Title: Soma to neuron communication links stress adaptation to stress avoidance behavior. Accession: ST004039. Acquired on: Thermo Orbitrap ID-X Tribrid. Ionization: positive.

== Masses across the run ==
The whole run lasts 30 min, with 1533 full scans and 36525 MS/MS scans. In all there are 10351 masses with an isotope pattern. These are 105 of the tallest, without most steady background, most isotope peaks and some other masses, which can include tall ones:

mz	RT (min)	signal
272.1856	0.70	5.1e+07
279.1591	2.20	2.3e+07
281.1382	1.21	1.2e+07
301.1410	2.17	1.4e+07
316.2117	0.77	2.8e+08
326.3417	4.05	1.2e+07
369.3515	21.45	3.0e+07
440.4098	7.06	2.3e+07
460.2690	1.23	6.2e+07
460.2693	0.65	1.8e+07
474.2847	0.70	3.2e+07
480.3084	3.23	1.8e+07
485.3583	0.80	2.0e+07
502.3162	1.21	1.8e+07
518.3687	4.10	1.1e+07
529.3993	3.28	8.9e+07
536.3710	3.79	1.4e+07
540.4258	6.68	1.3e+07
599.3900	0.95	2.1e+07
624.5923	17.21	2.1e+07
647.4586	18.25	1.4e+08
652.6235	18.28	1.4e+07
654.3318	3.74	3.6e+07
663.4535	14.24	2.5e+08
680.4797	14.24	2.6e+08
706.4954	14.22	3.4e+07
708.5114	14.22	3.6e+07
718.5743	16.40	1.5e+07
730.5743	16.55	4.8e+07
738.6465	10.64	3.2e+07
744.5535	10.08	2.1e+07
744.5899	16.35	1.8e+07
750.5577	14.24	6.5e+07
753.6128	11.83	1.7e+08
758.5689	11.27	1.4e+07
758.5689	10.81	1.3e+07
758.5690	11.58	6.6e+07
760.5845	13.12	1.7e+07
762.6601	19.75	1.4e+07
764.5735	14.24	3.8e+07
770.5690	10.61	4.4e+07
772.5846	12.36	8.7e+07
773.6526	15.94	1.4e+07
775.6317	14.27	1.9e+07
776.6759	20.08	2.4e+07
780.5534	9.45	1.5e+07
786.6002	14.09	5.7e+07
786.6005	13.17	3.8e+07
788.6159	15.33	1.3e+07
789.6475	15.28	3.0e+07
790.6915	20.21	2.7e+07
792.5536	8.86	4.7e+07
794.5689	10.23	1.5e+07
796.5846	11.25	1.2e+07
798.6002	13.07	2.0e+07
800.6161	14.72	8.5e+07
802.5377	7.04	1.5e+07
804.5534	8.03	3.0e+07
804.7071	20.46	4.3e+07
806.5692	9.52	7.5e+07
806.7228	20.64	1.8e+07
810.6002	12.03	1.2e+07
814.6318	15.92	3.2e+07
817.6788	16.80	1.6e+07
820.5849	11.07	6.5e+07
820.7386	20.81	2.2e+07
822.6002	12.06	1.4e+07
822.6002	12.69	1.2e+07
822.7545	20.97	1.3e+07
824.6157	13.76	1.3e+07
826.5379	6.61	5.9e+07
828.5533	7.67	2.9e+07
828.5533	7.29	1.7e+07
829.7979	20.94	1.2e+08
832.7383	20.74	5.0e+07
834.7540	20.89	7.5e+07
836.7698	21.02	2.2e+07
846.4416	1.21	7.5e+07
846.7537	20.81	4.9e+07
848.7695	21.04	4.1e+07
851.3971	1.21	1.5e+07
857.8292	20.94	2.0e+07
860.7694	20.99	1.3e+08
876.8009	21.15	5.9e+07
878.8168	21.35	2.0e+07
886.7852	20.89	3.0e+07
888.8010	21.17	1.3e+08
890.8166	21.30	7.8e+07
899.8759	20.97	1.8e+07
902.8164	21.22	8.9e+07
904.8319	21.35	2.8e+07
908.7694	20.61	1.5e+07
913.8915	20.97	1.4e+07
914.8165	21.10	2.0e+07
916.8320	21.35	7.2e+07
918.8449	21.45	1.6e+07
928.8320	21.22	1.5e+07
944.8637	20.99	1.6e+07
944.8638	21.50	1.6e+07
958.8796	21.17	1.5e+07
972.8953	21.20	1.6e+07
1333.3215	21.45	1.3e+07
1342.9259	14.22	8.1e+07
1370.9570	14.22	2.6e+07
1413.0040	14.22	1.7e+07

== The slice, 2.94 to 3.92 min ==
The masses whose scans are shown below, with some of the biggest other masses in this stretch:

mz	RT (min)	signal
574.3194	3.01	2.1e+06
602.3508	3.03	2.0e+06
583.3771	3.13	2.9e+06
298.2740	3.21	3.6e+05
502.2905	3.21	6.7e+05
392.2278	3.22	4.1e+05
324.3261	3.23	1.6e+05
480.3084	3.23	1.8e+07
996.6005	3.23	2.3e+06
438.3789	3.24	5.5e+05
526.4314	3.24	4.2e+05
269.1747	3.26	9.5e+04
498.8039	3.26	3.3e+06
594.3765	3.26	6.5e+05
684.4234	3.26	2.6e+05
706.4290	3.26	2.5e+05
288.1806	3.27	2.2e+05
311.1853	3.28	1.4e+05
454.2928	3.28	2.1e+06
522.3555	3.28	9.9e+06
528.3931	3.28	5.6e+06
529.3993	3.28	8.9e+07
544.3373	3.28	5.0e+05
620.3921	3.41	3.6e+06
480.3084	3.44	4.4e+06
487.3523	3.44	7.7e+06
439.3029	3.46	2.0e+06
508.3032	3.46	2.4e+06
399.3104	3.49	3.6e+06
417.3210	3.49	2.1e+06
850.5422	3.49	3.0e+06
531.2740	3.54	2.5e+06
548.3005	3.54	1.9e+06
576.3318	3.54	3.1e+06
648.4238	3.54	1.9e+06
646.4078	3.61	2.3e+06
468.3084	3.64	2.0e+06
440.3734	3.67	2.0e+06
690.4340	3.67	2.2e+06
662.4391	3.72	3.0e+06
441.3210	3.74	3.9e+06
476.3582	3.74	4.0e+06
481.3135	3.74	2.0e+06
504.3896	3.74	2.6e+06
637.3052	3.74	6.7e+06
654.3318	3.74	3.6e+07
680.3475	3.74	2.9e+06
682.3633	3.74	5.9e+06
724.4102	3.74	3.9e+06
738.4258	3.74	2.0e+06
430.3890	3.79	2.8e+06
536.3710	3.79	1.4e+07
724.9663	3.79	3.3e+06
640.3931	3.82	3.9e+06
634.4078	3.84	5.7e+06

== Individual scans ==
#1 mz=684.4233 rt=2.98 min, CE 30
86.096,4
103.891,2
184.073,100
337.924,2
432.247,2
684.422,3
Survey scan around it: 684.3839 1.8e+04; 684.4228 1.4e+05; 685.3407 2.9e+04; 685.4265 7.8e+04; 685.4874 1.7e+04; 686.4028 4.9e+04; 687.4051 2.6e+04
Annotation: Tentative formulas, best first: C36H63NO9P+, score 0.58. Top candidate: [M+H]+ of C36H62NO9P.

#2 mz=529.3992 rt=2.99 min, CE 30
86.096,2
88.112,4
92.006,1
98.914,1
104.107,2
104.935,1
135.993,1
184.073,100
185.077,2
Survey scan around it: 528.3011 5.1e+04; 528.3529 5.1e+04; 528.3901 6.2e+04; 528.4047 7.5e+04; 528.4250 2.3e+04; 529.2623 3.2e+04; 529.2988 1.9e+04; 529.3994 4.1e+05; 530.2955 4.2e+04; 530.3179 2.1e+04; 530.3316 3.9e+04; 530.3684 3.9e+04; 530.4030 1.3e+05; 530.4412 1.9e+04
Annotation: Tentative formulas, best first: C32H53N2O4+, score 0.36.

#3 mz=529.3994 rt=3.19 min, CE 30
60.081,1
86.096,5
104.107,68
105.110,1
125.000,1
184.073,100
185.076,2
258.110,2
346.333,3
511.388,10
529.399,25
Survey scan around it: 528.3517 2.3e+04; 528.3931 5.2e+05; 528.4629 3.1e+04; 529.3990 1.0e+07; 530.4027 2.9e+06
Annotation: Precursor ion composition C32H53N2O4+; no structure assigned.
Peaks:
  86.096 C5H12N+
  104.107 C5H14NO+
  511.388 C32H51N2O3+ (H2O lost)
  529.399 C32H53N2O4+ precursor

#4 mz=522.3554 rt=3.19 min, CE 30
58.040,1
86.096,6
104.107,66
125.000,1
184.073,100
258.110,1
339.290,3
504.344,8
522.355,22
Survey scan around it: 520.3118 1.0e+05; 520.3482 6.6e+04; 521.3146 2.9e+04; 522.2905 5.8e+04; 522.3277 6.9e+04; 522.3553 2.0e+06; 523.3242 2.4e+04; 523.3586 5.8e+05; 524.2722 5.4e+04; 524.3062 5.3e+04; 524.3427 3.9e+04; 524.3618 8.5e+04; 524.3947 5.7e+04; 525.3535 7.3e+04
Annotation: lysophosphatidylcholine; LPC 18:1; C26H52NO7P; [M+H]+.
Peaks:
  86.096 C5H12N+
  104.107 C5H14NO+
  184.073 C5H15NO4P+
  504.344 C26H51NO6P+ (H2O lost)
  522.355 C26H53NO7P+ precursor

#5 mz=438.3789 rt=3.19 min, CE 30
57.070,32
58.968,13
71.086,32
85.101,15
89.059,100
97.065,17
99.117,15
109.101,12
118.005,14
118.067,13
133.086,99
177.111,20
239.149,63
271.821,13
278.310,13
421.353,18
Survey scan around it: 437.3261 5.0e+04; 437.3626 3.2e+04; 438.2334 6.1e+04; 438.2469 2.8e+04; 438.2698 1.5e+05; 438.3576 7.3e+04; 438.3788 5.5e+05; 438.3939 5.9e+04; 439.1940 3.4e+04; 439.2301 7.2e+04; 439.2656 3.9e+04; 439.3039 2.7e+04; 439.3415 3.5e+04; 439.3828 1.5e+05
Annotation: C23H52NO6+; most likely C23H48O6 as [M+NH4]+. No structure assigned. Estimated probability 0.96. Class: Organooxygen compounds.
Peaks:
  57.070 C4H9+
  71.086 C5H11+
  85.101 C6H13+
  97.065 C6H9O+
  99.117 C7H15+
  109.101 C8H13+
  239.149 C10H23O6+
  421.353 C23H49O6+ (NH3 lost)

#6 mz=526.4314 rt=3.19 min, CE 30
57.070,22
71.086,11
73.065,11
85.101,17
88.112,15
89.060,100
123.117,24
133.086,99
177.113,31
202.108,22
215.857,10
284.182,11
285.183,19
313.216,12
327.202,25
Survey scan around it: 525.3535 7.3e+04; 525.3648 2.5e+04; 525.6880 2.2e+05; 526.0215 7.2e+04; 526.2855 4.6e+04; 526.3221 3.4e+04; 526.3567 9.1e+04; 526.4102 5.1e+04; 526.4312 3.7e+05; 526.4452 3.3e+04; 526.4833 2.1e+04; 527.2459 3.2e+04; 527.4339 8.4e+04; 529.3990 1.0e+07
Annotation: C27H60NO8+; most likely C27H56O8 as [M+NH4]+. No structure assigned. Estimated probability 0.93. Class: Organooxygen compounds.
Structure candidates for C27H56O8 [M+NH4]+, most likely first:
  CCCCCCCCCCCCCOCCOCCOCCOCCOCCOCCOCCO: 19%
  CCCCCCCCCCCC(C)OCCOCCOCCOCCOCCOCCOCCO (in silico): 10%
  something else: 71%
Peaks:
  57.070 C4H9+
  71.086 C5H11+
  73.065 C4H9O+
  85.101 C6H13+
  123.117 C9H15+

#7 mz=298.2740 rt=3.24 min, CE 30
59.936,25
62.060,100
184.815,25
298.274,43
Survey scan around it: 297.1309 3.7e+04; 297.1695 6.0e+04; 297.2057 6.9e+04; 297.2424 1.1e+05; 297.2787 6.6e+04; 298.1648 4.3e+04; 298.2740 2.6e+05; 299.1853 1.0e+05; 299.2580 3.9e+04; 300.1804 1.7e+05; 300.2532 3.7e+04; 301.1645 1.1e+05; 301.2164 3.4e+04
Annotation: The ion is C18H36NO2+. Estimated probability 0.96.
Peaks:
  62.060 C2H8NO+
  298.274 C18H36NO2+ precursor

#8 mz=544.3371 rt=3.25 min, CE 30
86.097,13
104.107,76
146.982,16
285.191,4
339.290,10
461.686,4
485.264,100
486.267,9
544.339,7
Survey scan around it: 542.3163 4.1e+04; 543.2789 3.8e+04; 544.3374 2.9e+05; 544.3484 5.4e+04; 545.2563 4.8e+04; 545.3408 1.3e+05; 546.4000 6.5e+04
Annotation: Elutes with scan 4, and together they fit one molecule, C26H52NO7P, as [M+H]+ there and [M+Na]+ here. LPC 18:1, C26H52NO7P, [M+Na]+ (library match).
Peaks:
  86.097 C5H12N+
  104.107 C5H14NO+
  146.982 C2H5NaO4P+
  339.290 C21H39O3+
  485.264 C23H43NaO7P+ (C3H9N lost)
  544.339 C26H52NNaO7P+ precursor

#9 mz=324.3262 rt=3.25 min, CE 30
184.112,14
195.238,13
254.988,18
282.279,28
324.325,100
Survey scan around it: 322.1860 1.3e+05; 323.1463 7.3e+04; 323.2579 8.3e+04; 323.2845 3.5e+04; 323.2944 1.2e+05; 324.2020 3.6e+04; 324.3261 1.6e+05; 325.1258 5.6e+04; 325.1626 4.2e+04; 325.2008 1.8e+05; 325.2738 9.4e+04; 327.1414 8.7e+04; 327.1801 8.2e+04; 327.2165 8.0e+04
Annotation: The ion is C21H42NO+. This scan alone may not settle the call.

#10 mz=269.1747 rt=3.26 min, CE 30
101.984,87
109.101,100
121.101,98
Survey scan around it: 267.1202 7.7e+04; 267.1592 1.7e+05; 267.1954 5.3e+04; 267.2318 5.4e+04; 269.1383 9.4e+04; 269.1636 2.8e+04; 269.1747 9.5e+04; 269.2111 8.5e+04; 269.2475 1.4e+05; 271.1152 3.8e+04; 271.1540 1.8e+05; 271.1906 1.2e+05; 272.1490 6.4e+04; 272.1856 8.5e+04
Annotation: The ion is C15H25O4+. Estimated probability 0.93.
Peaks:
  109.101 C8H13+
  121.101 C9H13+

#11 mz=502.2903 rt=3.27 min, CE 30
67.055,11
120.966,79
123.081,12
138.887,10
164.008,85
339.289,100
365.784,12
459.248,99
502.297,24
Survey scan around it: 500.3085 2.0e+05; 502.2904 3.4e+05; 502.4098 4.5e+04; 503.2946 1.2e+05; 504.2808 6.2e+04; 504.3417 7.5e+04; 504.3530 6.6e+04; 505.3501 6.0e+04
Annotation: C23H46NNaO7P+; most likely C23H46NO7P as [M+Na]+. No structure assigned. Estimated probability 0.98. Class: Glycerophospholipids.
Peaks:
  67.055 C5H7+
  164.008 C2H8NNaO4P+
  339.289 C21H39O3+
  459.248 C21H41NaO7P+ (C2H5N lost)

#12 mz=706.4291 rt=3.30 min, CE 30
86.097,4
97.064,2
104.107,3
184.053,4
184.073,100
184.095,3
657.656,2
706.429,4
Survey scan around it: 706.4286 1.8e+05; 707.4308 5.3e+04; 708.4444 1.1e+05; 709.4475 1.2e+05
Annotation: Ion formula probably C35H65NO11P+. This ion alone may not settle the call. Estimated probability 0.59.
Peaks:
  86.097 C5H12N+
  184.073 C5H15NO4P+
  706.429 C35H65NO11P+ precursor

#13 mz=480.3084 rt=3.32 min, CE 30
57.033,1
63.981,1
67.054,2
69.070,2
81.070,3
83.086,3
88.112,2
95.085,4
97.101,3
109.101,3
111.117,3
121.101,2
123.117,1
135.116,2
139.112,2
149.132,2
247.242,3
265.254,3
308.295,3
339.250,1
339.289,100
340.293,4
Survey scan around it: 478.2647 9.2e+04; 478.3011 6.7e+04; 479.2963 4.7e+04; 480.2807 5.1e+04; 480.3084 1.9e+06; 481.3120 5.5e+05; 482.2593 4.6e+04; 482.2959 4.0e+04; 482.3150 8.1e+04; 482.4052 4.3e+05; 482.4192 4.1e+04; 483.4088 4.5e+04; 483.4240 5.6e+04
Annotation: Comes out with scan 11, and together they fit one molecule, C23H46NO7P, as [M+Na]+ there and [M+H]+ here. Lipid: LPE 18:1 (C23H46NO7P, [M+H]+).
Peaks:
  339.289 C21H39O3+

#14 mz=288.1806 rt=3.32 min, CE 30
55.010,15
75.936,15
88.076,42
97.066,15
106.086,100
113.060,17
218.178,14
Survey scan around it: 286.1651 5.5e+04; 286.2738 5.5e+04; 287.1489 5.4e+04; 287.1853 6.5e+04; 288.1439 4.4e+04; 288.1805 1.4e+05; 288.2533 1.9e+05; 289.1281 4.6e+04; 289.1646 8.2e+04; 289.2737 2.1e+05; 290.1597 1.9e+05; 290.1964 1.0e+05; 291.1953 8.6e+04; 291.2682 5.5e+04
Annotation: The ion is C14H26NO5+. Estimated probability 0.97.
Peaks:
  88.076 C4H10NO+
  97.066 C6H9O+
  106.086 C4H12NO2+
  113.060 C6H9O2+

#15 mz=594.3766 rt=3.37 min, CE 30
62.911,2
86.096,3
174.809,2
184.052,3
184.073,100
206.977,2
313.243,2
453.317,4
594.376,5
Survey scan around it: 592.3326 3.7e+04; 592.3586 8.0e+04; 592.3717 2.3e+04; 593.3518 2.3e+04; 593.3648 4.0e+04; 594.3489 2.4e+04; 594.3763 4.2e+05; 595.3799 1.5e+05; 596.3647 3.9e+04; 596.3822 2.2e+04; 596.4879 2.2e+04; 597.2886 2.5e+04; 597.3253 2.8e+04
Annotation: A weak lead: PC 21:1;O, C29H56NO9P, [M+H]+. Estimated probability 0.56.
Peaks:
  184.073 C5H15NO4P+
  594.376 C29H57NO9P+ precursor

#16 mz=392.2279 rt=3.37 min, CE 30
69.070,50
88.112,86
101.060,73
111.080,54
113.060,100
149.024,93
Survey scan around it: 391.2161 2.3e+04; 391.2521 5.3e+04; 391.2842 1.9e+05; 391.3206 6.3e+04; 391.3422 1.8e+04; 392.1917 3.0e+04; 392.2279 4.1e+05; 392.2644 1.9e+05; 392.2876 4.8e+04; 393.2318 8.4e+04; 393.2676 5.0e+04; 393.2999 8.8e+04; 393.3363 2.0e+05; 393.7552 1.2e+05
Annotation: Ion formula probably C18H34NO8+. Estimated probability 0.55.
Peaks:
  69.070 C5H9+
  88.112 C5H14N+
  101.060 C5H9O2+
  111.080 C7H11O+
  113.060 C6H9O2+
  149.024 C8H5O3+

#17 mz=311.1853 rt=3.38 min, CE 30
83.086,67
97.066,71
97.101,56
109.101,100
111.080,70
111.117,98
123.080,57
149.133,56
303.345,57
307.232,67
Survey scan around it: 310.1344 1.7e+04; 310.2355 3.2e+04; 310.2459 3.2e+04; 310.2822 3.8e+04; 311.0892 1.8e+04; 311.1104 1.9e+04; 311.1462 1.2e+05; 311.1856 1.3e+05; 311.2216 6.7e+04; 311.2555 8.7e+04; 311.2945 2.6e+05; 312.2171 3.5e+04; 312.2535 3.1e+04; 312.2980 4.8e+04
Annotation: Ion formula probably C17H27O5+. The call may need more than this one scan. Estimated probability 0.80. The spectrum may be mixed.
Peaks:
  83.086 C6H11+
  97.066 C6H9O+
  97.101 C7H13+
  109.101 C8H13+
  111.080 C7H11O+
  111.117 C8H15+
  123.080 C8H11O+
  149.133 C11H17+

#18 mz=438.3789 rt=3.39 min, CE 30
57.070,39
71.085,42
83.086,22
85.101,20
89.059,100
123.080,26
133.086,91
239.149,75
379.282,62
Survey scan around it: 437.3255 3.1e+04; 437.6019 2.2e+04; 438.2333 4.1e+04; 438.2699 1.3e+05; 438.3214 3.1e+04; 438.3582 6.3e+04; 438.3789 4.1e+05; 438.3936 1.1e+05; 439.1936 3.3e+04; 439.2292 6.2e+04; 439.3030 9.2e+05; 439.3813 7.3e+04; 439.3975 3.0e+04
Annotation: Ion formula probably C23H52NO6+. Estimated probability 0.52. The spectrum may be mixed.
Structure candidates for C23H48O6 [M+NH4]+, most likely first:
  2-[2-[2-[2-(2-tridecoxyethoxy)ethoxy]ethoxy]ethoxy]ethanol, CCCCCCCCCCCCCOCCOCCOCCOCCOCCO: 22%
  something else: 78%
Peaks:
  57.070 C4H9+
  71.085 C5H11+
  83.086 C6H11+
  85.101 C6H13+
  123.080 C8H11O+
  239.149 C10H23O6+

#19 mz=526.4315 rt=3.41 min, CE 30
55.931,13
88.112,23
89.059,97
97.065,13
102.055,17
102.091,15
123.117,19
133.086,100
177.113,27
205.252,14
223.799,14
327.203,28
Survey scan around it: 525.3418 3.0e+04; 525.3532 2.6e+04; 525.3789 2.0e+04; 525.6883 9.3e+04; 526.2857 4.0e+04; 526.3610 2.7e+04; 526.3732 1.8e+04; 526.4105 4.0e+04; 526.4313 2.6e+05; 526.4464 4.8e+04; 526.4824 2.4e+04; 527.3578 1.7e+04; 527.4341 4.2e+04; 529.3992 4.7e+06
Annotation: The ion is C27H60NO8+. Estimated probability 0.94. Class: Organooxygen compounds.
Peaks:
  97.065 C6H9O+
  123.117 C9H15+

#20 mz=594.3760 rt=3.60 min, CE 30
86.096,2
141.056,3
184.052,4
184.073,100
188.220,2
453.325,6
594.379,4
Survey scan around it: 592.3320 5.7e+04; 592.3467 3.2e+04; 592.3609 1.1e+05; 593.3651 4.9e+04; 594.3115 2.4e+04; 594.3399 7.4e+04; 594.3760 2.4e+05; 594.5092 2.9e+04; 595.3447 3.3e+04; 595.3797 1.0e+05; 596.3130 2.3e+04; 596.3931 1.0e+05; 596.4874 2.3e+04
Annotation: A weak lead: PC 21:1;O, C29H56NO9P, [M+H]+. Estimated probability 0.56.
Peaks:
  184.073 C5H15NO4P+
  594.379 C29H57NO9P+ precursor

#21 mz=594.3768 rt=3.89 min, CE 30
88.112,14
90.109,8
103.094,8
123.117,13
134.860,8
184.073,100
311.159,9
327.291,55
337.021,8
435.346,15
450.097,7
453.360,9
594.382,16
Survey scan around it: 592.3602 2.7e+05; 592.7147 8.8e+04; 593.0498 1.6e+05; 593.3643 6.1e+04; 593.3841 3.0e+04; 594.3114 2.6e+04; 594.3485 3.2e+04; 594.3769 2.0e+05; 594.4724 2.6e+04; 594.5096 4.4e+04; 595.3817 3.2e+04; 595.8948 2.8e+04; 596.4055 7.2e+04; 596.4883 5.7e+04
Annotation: Ion formula probably C29H57NO9P+. This scan alone may not settle the call. Estimated probability 0.84.
Peaks:
  88.112 C5H14N+
  123.117 C9H15+
  184.073 C5H15NO4P+
  435.346 C27H47O4+
  594.382 C29H57NO9P+ precursor

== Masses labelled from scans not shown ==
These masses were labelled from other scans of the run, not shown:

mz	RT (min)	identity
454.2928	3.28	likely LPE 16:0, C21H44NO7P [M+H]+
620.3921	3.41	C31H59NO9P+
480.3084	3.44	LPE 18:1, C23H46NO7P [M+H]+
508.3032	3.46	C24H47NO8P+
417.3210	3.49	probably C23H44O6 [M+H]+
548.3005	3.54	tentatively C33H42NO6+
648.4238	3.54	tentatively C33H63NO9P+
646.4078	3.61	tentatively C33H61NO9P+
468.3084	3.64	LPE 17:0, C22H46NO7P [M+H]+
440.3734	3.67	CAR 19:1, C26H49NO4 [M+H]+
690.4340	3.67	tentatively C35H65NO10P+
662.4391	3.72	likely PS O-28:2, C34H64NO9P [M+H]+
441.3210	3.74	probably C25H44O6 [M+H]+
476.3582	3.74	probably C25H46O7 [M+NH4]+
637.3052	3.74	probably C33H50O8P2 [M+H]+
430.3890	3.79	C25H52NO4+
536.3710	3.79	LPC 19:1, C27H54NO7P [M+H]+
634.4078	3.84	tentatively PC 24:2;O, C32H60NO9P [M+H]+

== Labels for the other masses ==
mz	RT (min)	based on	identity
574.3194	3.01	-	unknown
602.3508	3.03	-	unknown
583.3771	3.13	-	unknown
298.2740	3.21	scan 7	C18H36NO2+
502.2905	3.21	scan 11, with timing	probably [M+Na]+ of the molecule that gives 480.3084 (LPE 18:1)
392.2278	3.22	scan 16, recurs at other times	tentatively C18H34NO8+ (perhaps background, or a peak's tail)
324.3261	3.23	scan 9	probably C21H42NO+
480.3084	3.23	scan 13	LPE 18:1, C23H46NO7P [M+H]+
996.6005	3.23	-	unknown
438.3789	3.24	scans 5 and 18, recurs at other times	probably C23H48O6 [M+NH4]+ (perhaps background, or a peak's tail)
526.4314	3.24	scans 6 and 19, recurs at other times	probably C27H56O8 [M+NH4]+ (perhaps background, or a peak's tail)
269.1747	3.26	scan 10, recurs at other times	C15H25O4+ (perhaps background, or a peak's tail)
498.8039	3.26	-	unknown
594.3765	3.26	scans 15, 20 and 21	tentatively PC 21:1;O, C29H56NO9P [M+H]+
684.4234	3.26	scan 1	unknown
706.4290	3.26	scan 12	tentatively C35H65NO11P+
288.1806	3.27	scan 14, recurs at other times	C14H26NO5+ (perhaps background, or a peak's tail)
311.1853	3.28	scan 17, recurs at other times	tentatively C17H27O5+ (the spectrum may be mixed) (perhaps background, or a peak's tail)
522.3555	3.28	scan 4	LPC 18:1, C26H52NO7P [M+H]+
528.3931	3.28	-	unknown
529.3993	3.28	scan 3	C32H53N2O4+
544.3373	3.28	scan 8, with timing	probably [M+Na]+ of the molecule that gives 522.3555 (LPC 18:1)
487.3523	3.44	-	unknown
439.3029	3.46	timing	probably [M+Na]+ of the molecule that gives 417.3210 (C23H44O6)
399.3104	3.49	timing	probably [M+H-H2O]+ of the molecule that gives 417.3210 (C23H44O6)
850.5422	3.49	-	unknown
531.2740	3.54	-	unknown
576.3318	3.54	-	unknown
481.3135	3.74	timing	probably [M+Na]+ of the molecule that gives 476.3582 (C25H46O7)
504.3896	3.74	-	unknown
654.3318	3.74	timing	probably [M+NH4]+ of the molecule that gives 637.3052 (C33H50O8P2)
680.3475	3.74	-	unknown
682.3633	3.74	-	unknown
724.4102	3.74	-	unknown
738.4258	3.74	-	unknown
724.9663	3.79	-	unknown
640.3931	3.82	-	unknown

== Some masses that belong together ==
- At 3.23 min, 2 masses probably come from one molecule, LPE 18:1 (C23H46NO7P): 480.3084 [M+H]+ and 502.2905 [M+Na]+.
- At 3.28 min, 2 masses probably come from one molecule, LPC 18:1 (C26H52NO7P): 522.3555 [M+H]+ and 544.3373 [M+Na]+.
- At 3.49 min, 3 masses probably come from one molecule, C23H44O6: 417.3210 [M+H]+, 439.3029 [M+Na]+ and 399.3104 [M+H-H2O]+.
- At 3.74 min, 2 masses probably come from one molecule, C33H50O8P2: 637.3052 [M+H]+ and 654.3318 [M+NH4]+.
- At 3.74 min, 2 masses probably come from one molecule, C25H46O7: 476.3582 [M+NH4]+ and 481.3135 [M+Na]+.